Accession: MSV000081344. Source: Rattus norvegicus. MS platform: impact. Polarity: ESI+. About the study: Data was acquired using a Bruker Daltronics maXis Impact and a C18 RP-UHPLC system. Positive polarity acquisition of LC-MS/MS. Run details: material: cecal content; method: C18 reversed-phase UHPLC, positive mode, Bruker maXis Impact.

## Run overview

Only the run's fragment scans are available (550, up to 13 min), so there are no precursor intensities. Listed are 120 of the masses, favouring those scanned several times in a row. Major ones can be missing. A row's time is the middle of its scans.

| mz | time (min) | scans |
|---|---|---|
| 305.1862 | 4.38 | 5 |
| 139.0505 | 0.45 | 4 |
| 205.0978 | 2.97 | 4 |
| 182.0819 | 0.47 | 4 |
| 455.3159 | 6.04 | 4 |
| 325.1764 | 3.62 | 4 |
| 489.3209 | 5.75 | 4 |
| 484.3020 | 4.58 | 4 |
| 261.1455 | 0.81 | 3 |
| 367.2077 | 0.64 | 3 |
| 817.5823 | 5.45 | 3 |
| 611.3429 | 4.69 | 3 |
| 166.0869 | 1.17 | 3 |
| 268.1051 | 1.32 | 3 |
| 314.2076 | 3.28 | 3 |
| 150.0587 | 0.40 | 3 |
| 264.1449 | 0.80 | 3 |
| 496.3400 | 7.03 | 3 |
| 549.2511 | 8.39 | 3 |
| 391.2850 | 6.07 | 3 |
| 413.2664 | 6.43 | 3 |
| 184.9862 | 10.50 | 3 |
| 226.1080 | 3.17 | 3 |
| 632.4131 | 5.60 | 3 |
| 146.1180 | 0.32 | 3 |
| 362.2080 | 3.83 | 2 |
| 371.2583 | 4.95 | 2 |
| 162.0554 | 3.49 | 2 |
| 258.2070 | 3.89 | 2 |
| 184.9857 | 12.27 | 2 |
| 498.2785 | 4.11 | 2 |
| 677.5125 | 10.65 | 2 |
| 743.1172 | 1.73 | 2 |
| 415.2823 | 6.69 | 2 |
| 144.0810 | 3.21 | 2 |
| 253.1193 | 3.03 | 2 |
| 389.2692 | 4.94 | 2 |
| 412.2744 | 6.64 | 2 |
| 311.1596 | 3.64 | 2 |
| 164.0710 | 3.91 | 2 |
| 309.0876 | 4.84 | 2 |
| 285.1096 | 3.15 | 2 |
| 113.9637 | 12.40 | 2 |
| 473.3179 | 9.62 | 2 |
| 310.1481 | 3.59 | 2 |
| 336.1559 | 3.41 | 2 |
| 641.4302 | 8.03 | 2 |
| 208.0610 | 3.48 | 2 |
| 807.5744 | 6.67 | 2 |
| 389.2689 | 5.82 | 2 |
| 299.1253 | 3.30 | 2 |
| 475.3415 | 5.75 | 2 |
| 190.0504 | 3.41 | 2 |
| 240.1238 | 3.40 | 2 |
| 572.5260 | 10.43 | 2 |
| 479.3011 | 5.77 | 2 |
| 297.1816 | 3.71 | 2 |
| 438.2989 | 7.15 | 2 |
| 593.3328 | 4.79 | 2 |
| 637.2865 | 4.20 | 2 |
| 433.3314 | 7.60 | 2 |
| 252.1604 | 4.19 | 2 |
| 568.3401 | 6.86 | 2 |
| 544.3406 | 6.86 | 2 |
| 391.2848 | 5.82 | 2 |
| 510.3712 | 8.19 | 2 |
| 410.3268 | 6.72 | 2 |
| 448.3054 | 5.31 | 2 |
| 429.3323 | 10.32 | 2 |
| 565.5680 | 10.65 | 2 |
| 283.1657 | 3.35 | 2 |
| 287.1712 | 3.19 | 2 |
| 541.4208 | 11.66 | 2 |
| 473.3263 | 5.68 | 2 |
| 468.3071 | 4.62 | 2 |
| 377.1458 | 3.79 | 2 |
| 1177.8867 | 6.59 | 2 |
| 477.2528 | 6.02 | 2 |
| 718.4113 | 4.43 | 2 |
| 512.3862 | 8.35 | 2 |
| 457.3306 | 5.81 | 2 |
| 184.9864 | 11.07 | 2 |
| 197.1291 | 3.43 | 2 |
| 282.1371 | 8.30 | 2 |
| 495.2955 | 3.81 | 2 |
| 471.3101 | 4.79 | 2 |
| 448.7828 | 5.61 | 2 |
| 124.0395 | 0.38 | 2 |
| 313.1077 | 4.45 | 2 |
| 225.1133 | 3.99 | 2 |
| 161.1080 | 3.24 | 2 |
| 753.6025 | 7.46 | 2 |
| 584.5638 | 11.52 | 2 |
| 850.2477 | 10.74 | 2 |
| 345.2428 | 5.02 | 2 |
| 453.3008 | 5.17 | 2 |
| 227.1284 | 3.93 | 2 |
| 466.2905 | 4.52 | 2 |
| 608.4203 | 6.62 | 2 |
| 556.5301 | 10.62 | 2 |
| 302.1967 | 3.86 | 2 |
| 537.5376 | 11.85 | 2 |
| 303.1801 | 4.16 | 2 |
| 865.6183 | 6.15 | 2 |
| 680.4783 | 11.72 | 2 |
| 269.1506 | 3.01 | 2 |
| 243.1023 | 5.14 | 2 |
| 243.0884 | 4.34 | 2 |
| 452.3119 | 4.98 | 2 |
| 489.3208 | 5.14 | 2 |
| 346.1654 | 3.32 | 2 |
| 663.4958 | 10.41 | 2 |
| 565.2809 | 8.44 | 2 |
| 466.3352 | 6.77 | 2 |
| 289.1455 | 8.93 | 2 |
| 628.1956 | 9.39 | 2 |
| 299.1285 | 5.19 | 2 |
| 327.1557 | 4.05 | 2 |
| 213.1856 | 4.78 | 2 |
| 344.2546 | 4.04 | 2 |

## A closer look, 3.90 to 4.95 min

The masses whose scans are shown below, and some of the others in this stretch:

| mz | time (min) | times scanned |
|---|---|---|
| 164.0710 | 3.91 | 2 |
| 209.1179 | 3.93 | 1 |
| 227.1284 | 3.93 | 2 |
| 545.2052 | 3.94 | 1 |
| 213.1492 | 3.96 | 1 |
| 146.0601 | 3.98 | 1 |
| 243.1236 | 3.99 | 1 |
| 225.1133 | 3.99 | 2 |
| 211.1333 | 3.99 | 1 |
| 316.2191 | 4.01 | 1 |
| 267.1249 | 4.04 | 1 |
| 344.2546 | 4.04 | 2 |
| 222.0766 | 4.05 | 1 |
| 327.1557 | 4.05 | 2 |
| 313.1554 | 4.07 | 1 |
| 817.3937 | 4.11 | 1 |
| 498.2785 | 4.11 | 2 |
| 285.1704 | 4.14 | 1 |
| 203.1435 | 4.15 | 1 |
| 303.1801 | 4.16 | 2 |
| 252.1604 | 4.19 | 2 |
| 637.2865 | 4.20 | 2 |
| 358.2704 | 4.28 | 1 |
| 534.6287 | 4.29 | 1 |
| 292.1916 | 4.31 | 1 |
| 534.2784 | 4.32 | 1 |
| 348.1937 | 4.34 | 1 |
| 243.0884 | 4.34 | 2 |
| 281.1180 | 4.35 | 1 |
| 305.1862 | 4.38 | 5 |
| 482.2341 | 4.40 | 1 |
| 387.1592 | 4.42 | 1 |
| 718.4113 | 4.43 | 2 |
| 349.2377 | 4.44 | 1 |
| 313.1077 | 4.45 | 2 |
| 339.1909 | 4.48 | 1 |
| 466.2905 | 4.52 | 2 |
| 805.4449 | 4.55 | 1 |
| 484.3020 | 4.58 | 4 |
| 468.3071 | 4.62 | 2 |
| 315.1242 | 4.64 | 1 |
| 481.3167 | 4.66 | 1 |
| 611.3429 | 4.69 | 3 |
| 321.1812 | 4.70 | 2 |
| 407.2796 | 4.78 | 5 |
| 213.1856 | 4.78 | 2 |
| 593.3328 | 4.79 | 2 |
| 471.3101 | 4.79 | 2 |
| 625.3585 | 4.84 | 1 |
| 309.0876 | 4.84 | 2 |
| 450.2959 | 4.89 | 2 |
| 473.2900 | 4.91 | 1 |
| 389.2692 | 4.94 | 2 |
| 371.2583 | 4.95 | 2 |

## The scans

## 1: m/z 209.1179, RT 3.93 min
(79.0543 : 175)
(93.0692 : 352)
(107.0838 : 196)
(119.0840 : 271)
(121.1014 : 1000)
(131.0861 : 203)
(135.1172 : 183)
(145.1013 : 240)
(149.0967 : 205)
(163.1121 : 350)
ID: The ion is C12H17O3+. Estimated probability 1.00.
Assigned peaks:
- 79.0543 = C6H7+
- 93.0692 = C7H9+
- 121.1014 = C9H13+ (C3H4O3 lost)
- 131.0861 = C10H11+ (C2H6O3 lost)
- 135.1172 = C10H15+ (C2H2O3 lost)
- 145.1013 = C11H13+ (CH2O2 + H2O lost)
- 149.0967 = C10H13O+ (C2H4O2 lost)
- 163.1121 = C11H15O+ (CH2O2 lost)

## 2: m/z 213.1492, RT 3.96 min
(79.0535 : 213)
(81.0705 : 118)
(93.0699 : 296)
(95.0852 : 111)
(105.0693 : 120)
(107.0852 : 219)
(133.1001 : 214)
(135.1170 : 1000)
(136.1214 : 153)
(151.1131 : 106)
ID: The ion is C12H21O3+. Estimated probability 1.00.
Structure candidates for C12H20O3 [M+H]+, most likely first:
- Dihydrojasmonic Acid, CCCCCC1C(=O)CCC1CC(=O)O 19%
- something else 81%
Assigned peaks:
- 79.0535 = C6H7+
- 81.0705 = C6H9+
- 93.0699 = C7H9+
- 95.0852 = C7H11+
- 105.0693 = C8H9+
- 107.0852 = C8H11+
- 135.1170 = C10H15+ (C2H6O3 lost)

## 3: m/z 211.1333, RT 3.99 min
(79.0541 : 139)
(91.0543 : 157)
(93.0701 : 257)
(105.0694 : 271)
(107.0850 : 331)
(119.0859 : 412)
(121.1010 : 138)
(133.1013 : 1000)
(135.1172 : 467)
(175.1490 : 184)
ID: The ion is C12H19O3+. Estimated probability 1.00.
Structure candidates for C12H18O3 [M+H]+, most likely first:
- Jasmonic acid, CCC=CCC1C(=O)CCC1CC(=O)O 18%
- something else 82%
Assigned peaks:
- 79.0541 = C6H7+
- 91.0543 = C7H7+
- 93.0701 = C7H9+
- 105.0694 = C8H9+
- 107.0850 = C8H11+
- 119.0859 = C9H11+ (C3H8O3 lost)
- 121.1010 = C9H13+ (C3H6O3 lost)
- 133.1013 = C10H13+ (C2H6O3 lost)
- 135.1172 = C10H15+ (C2H4O3 lost)

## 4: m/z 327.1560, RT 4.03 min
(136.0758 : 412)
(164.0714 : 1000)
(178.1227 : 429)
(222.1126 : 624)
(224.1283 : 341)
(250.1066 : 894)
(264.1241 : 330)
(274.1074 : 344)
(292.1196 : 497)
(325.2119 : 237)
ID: Tentative composition C15H23N2O6+. Estimated probability 0.77.
Assigned peaks:
- 136.0758 = C8H10NO+
- 164.0714 = C9H10NO2+
- 178.1227 = C11H16NO+
- 222.1126 = C12H16NO3+
- 224.1283 = C12H18NO3+
- 250.1066 = C13H16NO4+ (C2H7NO2 lost)
- 264.1241 = C14H18NO4+ (CH5NO2 lost)
- 274.1074 = C15H16NO4+ (2 H2O + NH3 lost)
- 292.1196 = C15H18NO5+ (H2O + NH3 lost)

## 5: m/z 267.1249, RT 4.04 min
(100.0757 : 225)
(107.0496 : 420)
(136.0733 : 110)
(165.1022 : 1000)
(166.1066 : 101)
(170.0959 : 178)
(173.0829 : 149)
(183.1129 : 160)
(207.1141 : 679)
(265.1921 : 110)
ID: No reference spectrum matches. No formula scored well. By mass alone: 170.0959 C12H12N+, 107.0496 C7H7O+.

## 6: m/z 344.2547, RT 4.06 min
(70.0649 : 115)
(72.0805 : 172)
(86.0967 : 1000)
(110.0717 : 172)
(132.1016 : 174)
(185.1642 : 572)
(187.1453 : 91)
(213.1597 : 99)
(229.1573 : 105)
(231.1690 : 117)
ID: Tentative composition C17H34N3O4+. Estimated probability 0.69.
Structure candidates for C17H33N3O4 [M+H]+, most likely first:
- Leu-Val-Ile, CCC(C)C(NC(=O)C(NC(=O)C(N)CC(C)C)C(C)C)C(=O)O 10%
- Ile-Val-Leu, CCC(C)C(N)C(=O)NC(C(=O)NC(CC(C)C)C(=O)O)C(C)C 6%
- Leu-Val-Leu, CC(C)CC(N)C(=O)NC(C(=O)NC(CC(C)C)C(=O)O)C(C)C 6%
- Ile-Val-Ile, CCC(C)C(N)C(=O)NC(C(=O)NC(C(=O)O)C(C)CC)C(C)C 5%
- something else 73%
Assigned peaks:
- 70.0649 = C4H8N+
- 72.0805 = C4H10N+
- 86.0967 = C5H12N+
- 110.0717 = C5H8N3+
- 132.1016 = C6H14NO2+
- 185.1642 = C10H21N2O+
- 187.1453 = C9H19N2O2+
- 213.1597 = C11H21N2O2+
- 229.1573 = C14H19N3+•

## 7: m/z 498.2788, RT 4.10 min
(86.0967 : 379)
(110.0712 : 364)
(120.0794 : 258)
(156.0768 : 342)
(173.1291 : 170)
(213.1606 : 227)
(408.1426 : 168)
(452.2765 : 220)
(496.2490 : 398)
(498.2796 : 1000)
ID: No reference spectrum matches. No formula scored well. By mass alone: 156.0768 C6H10N3O2+, 110.0712 C5H8N3+, 86.0967 C5H12N+.

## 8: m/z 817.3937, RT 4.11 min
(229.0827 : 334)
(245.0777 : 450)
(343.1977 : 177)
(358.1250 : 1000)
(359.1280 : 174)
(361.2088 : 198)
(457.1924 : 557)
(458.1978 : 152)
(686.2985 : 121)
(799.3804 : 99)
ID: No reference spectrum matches. No formula scored well.

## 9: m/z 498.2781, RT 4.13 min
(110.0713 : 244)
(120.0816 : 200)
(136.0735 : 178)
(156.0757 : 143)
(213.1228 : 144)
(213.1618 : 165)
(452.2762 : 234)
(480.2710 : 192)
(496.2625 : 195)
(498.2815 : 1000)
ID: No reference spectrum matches. No formula scored well. By mass alone: 120.0816 C8H10N+.

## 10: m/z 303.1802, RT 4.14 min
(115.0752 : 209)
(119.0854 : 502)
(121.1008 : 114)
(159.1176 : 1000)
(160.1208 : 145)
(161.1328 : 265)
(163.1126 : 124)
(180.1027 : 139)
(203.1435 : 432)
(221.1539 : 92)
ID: C15H27O6+; most likely C15H26O6 as [M+H]+. No structure assigned. Estimated probability 0.70.
Assigned peaks:
- 115.0752 = C6H11O2+
- 119.0854 = C9H11+
- 121.1008 = C9H13+
- 159.1176 = C12H15+
- 161.1328 = C12H17+
- 163.1126 = C11H15O+
- 203.1435 = C14H19O+
- 221.1539 = C14H21O2+

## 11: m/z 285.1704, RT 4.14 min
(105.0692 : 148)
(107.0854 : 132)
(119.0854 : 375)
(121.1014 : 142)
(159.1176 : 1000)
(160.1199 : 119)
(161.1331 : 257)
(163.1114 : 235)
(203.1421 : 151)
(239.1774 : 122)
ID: Appears at about the same time as scan 10, and together they fit one molecule, C15H26O6, as [M+H]+ there and [M+H-H2O]+ here. That would make the ion C15H25O5+.
Assigned peaks:
- 105.0692 = C8H9+
- 107.0854 = C8H11+
- 119.0854 = C9H11+
- 121.1014 = C9H13+
- 159.1176 = C12H15+
- 161.1331 = C12H17+
- 163.1114 = C11H15O+
- 203.1421 = C14H19O+

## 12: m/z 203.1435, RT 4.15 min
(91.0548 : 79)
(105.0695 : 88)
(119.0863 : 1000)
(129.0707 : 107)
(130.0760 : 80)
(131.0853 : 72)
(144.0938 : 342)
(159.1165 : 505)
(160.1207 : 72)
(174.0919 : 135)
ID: The ion is C14H19O+. Estimated probability 0.99.
Assigned peaks:
- 91.0548 = C7H7+
- 105.0695 = C8H9+ (C6H10O lost)
- 119.0863 = C9H11+ (C5H8O lost)
- 129.0707 = C10H9+ (C4H10O lost)
- 131.0853 = C10H11+ (C4H8O lost)
- 144.0938 = C11H12+•
- 159.1165 = C12H15+ (C2H4O lost)

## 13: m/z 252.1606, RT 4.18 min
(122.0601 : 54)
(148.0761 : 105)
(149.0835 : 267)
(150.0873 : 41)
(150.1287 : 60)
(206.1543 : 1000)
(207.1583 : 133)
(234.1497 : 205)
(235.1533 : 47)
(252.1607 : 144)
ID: C14H22NO3+; most likely C14H21NO3 as [M+H]+. No structure assigned. Estimated probability 0.96.
Assigned peaks:
- 122.0601 = C7H8NO+
- 148.0761 = C9H10NO+
- 149.0835 = C9H11NO+•
- 150.1287 = C10H16N+
- 206.1543 = C13H20NO+ (CH2O2 lost)
- 234.1497 = C14H20NO2+ (H2O lost)
- 252.1607 = C14H22NO3+ (precursor)

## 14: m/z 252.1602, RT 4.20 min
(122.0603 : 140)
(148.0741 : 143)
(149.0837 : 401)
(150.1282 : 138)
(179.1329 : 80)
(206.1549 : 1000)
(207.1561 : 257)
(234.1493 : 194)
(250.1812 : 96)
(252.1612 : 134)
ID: C14H22NO3+; most likely C14H21NO3 as [M+H]+. No structure assigned. This scan alone may not settle the call. Estimated probability 0.74.
Assigned peaks:
- 122.0603 = C7H8NO+
- 149.0837 = C9H11NO+•
- 150.1282 = C10H16N+
- 206.1549 = C13H20NO+ (CH2O2 lost)
- 234.1493 = C14H20NO2+ (H2O lost)
- 252.1612 = C14H22NO3+ (precursor)

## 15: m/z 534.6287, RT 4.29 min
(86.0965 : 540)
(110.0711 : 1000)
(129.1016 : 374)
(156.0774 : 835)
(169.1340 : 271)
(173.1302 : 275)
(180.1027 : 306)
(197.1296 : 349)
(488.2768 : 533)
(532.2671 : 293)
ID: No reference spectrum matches. No formula scored well. By mass alone: 169.1340 C9H17N2O+, 110.0711 C5H8N3+, 86.0965 C5H12N+.

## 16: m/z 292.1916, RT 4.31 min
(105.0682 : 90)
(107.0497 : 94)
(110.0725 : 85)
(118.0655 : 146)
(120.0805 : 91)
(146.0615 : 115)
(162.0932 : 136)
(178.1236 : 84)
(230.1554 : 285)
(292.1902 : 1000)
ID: C17H26NO3+; most likely C17H25NO3 as [M+H]+. No structure assigned. Estimated probability 0.78.
Assigned peaks:
- 107.0497 = C7H7O+
- 118.0655 = C8H8N+
- 120.0805 = C8H10N+
- 178.1236 = C11H16NO+
- 230.1554 = C15H20NO+ (C2H6O2 lost)
- 292.1902 = C17H26NO3+ (precursor)

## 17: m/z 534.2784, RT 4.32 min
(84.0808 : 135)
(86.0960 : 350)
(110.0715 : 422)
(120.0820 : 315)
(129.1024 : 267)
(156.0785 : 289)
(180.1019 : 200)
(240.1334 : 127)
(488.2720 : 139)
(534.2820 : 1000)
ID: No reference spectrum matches. No formula scored well. Mass differences fit CH2O2 to 488.2720. By mass alone: 86.0960 C5H12N+, 84.0808 C5H10N+.

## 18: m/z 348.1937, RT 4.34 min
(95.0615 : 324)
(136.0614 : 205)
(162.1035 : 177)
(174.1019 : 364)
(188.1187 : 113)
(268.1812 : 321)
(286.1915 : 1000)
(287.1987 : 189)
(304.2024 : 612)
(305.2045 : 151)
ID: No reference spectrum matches. Candidate ion formulas, none certain: C18H26N3O4+, score 0.20. Mass differences fit CO2 to 304.2024.

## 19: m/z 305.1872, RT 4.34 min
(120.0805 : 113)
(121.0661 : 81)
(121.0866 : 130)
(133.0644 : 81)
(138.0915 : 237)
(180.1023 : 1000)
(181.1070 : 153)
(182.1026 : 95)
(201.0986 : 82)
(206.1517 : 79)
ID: Tentative composition C17H25N2O3+. Estimated probability 0.66.
Assigned peaks:
- 120.0805 = C8H10N+
- 121.0866 = C5H13O3+
- 133.0644 = C9H9O+
- 138.0915 = C8H12NO+
- 180.1023 = C10H14NO2+

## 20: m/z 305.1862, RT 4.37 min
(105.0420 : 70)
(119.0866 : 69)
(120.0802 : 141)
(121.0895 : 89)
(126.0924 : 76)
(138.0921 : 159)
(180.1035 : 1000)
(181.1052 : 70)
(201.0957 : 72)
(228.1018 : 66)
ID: C17H25N2O3+; most likely C17H24N2O3 as [M+H]+. No structure assigned.

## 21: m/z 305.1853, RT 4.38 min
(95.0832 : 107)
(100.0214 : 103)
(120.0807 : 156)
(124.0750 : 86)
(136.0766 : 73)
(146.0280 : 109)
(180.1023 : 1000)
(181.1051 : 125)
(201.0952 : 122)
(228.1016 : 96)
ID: C17H25N2O3+; most likely C17H24N2O3 as [M+H]+. No structure assigned. This scan alone may not settle the call. Estimated probability 0.71.
Assigned peaks:
- 120.0807 = C8H10N+
- 124.0750 = C7H10NO+
- 136.0766 = C8H10NO+
- 180.1023 = C10H14NO2+
- 228.1016 = C14H14NO2+

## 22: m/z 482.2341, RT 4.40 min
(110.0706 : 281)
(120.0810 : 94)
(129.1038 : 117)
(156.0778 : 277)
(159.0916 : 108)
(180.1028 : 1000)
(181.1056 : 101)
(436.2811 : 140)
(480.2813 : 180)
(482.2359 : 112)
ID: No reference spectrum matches. No formula scored well. By mass alone: 159.0916 C10H11N2+, 120.0810 C8H10N+, 110.0706 C5H8N3+.

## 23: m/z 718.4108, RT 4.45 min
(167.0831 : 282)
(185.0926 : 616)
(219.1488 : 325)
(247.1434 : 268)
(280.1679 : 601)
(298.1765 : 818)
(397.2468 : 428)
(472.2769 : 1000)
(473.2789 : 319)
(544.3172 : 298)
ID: C35H56N7O9+; most likely C35H55N7O9 as [M+H]+. No structure assigned. Estimated probability 0.93. Likely class: Polypeptides.
Structure candidates for C35H55N7O9 [M+H]+, most likely first:
- CC(C)CC(NC(=O)C(CO)NC(=O)C1CCCN1C(=O)C(Cc1ccccc1)NC(=O)C(N)C(C)C)C(=O)NC(C(=O)NCC(=O)O)C(C)C (in silico) 14%
- something else 86%
Assigned peaks:
- 185.0926 = C8H13N2O3+
- 219.1488 = C13H19N2O+
- 247.1434 = C14H19N2O2+
- 472.2769 = C21H38N5O7+
- 544.3172 = C33H42N3O4+

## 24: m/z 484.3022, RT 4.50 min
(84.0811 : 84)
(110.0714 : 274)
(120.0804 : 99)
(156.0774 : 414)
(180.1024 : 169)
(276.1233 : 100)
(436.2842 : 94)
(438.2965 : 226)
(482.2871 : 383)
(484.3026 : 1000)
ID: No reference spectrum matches. No formula scored well. Mass differences fit CH2O2 to 438.2965. By mass alone: 120.0804 C8H10N+, 84.0811 C5H10N+.

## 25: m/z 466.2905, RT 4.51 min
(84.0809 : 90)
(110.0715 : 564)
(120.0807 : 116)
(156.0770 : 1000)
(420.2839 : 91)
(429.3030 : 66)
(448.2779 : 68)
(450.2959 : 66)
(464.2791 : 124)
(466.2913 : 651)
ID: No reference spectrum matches. No formula scored well. By mass alone: 120.0807 C8H10N+, 84.0809 C5H10N+.

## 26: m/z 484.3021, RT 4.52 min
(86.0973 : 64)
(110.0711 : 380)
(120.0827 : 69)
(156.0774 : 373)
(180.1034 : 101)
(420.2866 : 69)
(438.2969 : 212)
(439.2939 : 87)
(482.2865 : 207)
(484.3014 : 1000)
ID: Tentative composition C24H42N3O7+. Estimated probability 0.66.
Assigned peaks:
- 86.0973 = C5H12N+
- 110.0711 = C5H8N3+
- 156.0774 = C6H10N3O2+
- 420.2866 = C23H38N3O4+ (CH2O2 + H2O lost)
- 438.2969 = C23H40N3O5+ (CH2O2 lost)
- 484.3014 = C24H42N3O7+ (precursor)

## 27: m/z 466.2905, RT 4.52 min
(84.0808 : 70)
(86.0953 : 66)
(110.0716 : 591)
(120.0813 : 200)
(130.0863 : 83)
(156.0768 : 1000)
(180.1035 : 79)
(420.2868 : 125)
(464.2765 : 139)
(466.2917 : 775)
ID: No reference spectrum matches. No formula scored well. By mass alone: 120.0813 C8H10N+, 84.0808 C5H10N+.

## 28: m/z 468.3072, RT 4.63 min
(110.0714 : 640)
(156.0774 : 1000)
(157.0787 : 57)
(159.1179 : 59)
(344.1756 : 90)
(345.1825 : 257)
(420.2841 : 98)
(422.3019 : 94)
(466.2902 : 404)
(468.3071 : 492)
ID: Tentative composition C24H42N3O6+. Estimated probability 0.64.
Assigned peaks:
- 110.0714 = C5H8N3+
- 156.0774 = C6H10N3O2+
- 159.1179 = C12H15+
- 420.2841 = C23H38N3O4+ (CH4O2 lost)
- 422.3019 = C23H40N3O4+ (CH2O2 lost)
- 468.3071 = C24H42N3O6+ (precursor)

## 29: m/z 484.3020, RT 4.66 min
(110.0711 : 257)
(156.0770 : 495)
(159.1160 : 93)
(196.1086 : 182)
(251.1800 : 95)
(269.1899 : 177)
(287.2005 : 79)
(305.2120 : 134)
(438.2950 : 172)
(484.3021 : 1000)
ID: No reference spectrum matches. No formula scored well. Mass differences fit CH2O2 to 438.2950. By mass alone: 110.0711 C5H8N3+.

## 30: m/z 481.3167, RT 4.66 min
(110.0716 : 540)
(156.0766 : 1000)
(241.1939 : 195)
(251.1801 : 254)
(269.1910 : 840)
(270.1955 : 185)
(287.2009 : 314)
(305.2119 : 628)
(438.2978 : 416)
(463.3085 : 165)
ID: Tentative composition C27H45O7+. This spectrum alone may not be enough to confirm it.

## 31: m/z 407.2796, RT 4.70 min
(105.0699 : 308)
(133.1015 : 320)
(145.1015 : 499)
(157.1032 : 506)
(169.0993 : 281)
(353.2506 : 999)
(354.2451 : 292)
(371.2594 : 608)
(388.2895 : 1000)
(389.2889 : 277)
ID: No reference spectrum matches. No formula scored well. Mass differences fit 2 H2O to 371.2594. By mass alone: 145.1015 C11H13+, 133.1015 C10H13+, 105.0699 C8H9+.

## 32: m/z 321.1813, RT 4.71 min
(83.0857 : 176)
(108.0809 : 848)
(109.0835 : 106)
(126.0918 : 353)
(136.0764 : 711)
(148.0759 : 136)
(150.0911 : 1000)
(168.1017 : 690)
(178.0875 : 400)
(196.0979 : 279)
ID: C17H25N2O4+; most likely C17H24N2O4 as [M+H]+. No structure assigned. Estimated probability 0.87.
Assigned peaks:
- 83.0857 = C6H11+
- 108.0809 = C7H10N+
- 126.0918 = C7H12NO+
- 136.0764 = C8H10NO+
- 148.0759 = C9H10NO+
- 150.0911 = C9H12NO+
- 168.1017 = C9H14NO2+
- 178.0875 = C10H12NO2+
- 196.0979 = C10H14NO3+

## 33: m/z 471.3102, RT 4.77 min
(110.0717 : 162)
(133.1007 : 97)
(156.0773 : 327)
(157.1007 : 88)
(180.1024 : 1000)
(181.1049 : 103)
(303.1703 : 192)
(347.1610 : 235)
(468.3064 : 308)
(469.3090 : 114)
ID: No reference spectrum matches. No formula scored well. By mass alone: 157.1007 C12H13+, 133.1007 C10H13+.

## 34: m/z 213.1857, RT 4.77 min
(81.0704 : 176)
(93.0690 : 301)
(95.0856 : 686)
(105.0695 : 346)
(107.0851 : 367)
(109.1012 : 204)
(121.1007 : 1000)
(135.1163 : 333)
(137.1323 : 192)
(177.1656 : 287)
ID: C13H25O2+; most likely C13H24O2 as [M+H]+. No structure assigned. Estimated probability 0.83.
Assigned peaks:
- 81.0704 = C6H9+
- 93.0690 = C7H9+
- 95.0856 = C7H11+
- 105.0695 = C8H9+
- 107.0851 = C8H11+
- 109.1012 = C8H13+
- 135.1163 = C10H15+
- 137.1323 = C10H17+ (C3H8O2 lost)

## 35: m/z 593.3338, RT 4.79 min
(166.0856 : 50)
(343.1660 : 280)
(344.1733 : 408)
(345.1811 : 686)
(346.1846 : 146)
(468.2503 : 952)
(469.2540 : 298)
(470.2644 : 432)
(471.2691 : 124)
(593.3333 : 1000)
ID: Tentatively Urobilinogen, CCC1=C(C)C(Cc2[nH]c(Cc3[nH]c(CC4NC(=O)C(C)=C4CC)c(C)c3CCC(=O)O)c(CCC(=O)O)c2C)NC1=O (C33H44N4O6, [M+H]+). Estimated probability 0.59. Likely class: Tetrapyrroles and derivatives.
Structure candidates for C33H44N4O6 [M+H]+, most likely first:
- Urobilinogen, CCC1=C(C)C(Cc2[nH]c(Cc3[nH]c(CC4NC(=O)C(C)=C4CC)c(C)c3CCC(=O)O)c(CCC(=O)O)c2C)NC1=O 59%
- CCC=C(C)C(Cc1[nH]c(C=C2N=C(CC3NC(=O)C(C)=C3CC)C(C)=C2CCC(=O)O)c(CCC(=O)O)c1C)NC=O 4%
- CCC1=C(C)C(Cc2[nH]c(Cc3[nH]c(CC4NC(=O)C(CC)=C4C)c(C)c3CCC(=O)O)c(CCC(=O)O)c2C)NC1=O 4%
- something else 33%
Assigned peaks:
- 166.0856 = C9H12NO2+
- 343.1660 = C19H23N2O4+
- 344.1733 = C19H24N2O4+•
- 345.1811 = C19H25N2O4+
- 468.2503 = C26H34N3O5+
- 470.2644 = C26H36N3O5+
- 593.3333 = C33H45N4O6+ (precursor)

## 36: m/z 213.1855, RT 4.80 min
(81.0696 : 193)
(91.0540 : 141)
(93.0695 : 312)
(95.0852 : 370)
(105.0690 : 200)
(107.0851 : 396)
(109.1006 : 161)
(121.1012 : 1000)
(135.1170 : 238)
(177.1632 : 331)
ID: C13H25O2+; most likely C13H24O2 as [M+H]+. No structure assigned. Estimated probability 0.95.
Assigned peaks:
- 81.0696 = C6H9+
- 91.0540 = C7H7+
- 93.0695 = C7H9+
- 95.0852 = C7H11+
- 105.0690 = C8H9+
- 107.0851 = C8H11+
- 109.1006 = C8H13+
- 135.1170 = C10H15+
- 177.1632 = C13H21+ (2 H2O lost)

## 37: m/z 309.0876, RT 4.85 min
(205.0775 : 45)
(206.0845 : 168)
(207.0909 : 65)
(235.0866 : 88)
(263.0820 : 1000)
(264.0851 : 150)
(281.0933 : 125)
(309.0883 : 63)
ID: Likely Flazin, O=C(O)c1cc2c([nH]c3ccccc32)c(-c2ccc(CO)o2)n1 (C17H12N2O4, [M+H]+). Estimated probability 0.81. Likely class: Harmala alkaloids.
Structure candidates for C17H12N2O4 [M+H]+, most likely first:
- Flazin, O=C(O)c1cc2c([nH]c3ccccc32)c(-c2ccc(CO)o2)n1 81%
- something else 19%
Assigned peaks:
- 206.0845 = C14H10N2+•
- 207.0909 = C14H11N2+
- 235.0866 = C15H11N2O+ (C2H2O3 lost)
- 263.0820 = C16H11N2O2+ (CH2O2 lost)
- 281.0933 = C16H13N2O3+ (CO lost)
- 309.0883 = C17H13N2O4+ (precursor)

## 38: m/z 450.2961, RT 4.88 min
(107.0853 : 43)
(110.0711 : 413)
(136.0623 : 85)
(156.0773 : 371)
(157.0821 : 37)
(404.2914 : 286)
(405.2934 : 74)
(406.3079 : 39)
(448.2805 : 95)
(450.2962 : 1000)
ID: C24H40N3O5+; most likely C24H39N3O5 as [M+H]+. No structure assigned. Estimated probability 0.76. Likely class: Carboxylic acids and derivatives.
Assigned peaks:
- 107.0853 = C8H11+
- 110.0711 = C5H8N3+
- 136.0623 = C7H8N2O+•
- 156.0773 = C6H10N3O2+
- 404.2914 = C23H38N3O3+ (CH2O2 lost)
- 406.3079 = C23H40N3O3+ (CO2 lost)
- 450.2962 = C24H40N3O5+ (precursor)

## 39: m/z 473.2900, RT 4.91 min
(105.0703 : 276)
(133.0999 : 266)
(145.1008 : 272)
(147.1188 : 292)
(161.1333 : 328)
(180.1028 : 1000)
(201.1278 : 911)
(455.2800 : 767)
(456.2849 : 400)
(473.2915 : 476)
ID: Tentative composition C28H41O6+. This spectrum alone may not be enough to confirm it. Estimated probability 0.63.
Assigned peaks:
- 105.0703 = C8H9+
- 145.1008 = C11H13+
- 161.1333 = C12H17+
- 201.1278 = C14H17O+
- 455.2800 = C28H39O5+ (H2O lost)
- 456.2849 = C28H40O5+•
- 473.2915 = C28H41O6+ (precursor)

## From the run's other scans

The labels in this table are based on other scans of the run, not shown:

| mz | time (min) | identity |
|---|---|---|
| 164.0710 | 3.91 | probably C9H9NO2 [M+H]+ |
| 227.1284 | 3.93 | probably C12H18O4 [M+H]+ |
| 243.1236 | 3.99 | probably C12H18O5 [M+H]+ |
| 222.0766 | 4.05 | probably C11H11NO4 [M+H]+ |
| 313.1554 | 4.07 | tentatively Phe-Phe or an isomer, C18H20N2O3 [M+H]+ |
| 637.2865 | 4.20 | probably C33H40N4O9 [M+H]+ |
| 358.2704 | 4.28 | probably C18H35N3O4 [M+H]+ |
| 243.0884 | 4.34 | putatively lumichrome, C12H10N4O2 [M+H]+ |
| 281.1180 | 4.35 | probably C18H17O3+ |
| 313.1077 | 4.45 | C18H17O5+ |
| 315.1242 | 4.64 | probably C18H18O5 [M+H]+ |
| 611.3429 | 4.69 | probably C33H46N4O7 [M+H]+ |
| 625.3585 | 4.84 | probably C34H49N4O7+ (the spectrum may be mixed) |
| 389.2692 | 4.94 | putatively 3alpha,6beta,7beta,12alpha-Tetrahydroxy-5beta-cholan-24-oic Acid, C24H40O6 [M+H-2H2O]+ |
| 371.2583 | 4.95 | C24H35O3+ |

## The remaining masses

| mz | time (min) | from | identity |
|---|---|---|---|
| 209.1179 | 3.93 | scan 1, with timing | probably [M+H-H2O]+ of the molecule that gives 227.1284 (C12H18O4) |
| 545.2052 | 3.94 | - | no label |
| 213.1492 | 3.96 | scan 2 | C12H21O3+ |
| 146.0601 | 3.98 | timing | probably [M+H-H2O]+ of the molecule that gives 164.0710 (C9H9NO2) |
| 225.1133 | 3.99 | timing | probably [M+H-H2O]+ of the molecule that gives 243.1236 (C12H18O5) |
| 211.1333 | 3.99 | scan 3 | C12H19O3+ |
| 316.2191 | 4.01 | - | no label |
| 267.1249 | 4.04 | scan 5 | no label |
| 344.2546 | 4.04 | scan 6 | tentatively C17H34N3O4+ |
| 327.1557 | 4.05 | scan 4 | tentatively C15H23N2O6+ |
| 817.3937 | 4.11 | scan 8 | no label |
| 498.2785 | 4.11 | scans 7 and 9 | no label |
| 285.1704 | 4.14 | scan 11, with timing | probably [M+H-H2O]+ of the molecule that gives 303.1801 (C15H26O6) |
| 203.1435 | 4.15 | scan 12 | C14H19O+ |
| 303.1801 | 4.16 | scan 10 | probably C15H26O6 [M+H]+ |
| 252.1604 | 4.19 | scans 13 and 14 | probably C14H21NO3 [M+H]+ |
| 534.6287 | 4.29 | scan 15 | no label |
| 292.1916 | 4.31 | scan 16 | probably C17H25NO3 [M+H]+ |
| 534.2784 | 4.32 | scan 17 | no label |
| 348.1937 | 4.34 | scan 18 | no label |
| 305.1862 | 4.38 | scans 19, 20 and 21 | probably C17H24N2O3 [M+H]+ |
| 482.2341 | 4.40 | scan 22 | no label |
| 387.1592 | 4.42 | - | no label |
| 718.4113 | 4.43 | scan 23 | probably C35H55N7O9 [M+H]+ |
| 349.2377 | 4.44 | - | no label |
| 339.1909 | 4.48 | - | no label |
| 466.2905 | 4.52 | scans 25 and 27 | no label |
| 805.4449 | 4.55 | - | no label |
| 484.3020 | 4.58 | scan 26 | tentatively C24H42N3O7+ |
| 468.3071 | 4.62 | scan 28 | tentatively C24H42N3O6+ |
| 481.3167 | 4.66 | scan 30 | tentatively C27H45O7+ |
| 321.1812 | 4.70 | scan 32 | probably C17H24N2O4 [M+H]+ |
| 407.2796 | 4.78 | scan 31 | no label |
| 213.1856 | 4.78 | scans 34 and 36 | probably C13H24O2 [M+H]+ |
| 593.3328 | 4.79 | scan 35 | tentatively Urobilinogen, C33H44N4O6 [M+H]+ |
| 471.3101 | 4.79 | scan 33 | no label |
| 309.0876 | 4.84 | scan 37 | likely Flazin, C17H12N2O4 [M+H]+ |
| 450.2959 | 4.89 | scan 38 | probably C24H39N3O5 [M+H]+ |
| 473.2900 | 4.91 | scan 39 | tentatively C28H41O6+ |

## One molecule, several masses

- At 3.91 min, 2 masses probably come from one molecule, C9H9NO2: 164.0710 [M+H]+ and 146.0601 [M+H-H2O]+.
- At 3.93 min, 2 masses probably come from one molecule, C12H18O4: 227.1284 [M+H]+ and 209.1179 [M+H-H2O]+.
- At 3.99 min, 2 masses probably come from one molecule, C12H18O5: 243.1236 [M+H]+ and 225.1133 [M+H-H2O]+.
- At 4.16 min, 2 masses probably come from one molecule, C15H26O6: 303.1801 [M+H]+ and 285.1704 [M+H-H2O]+.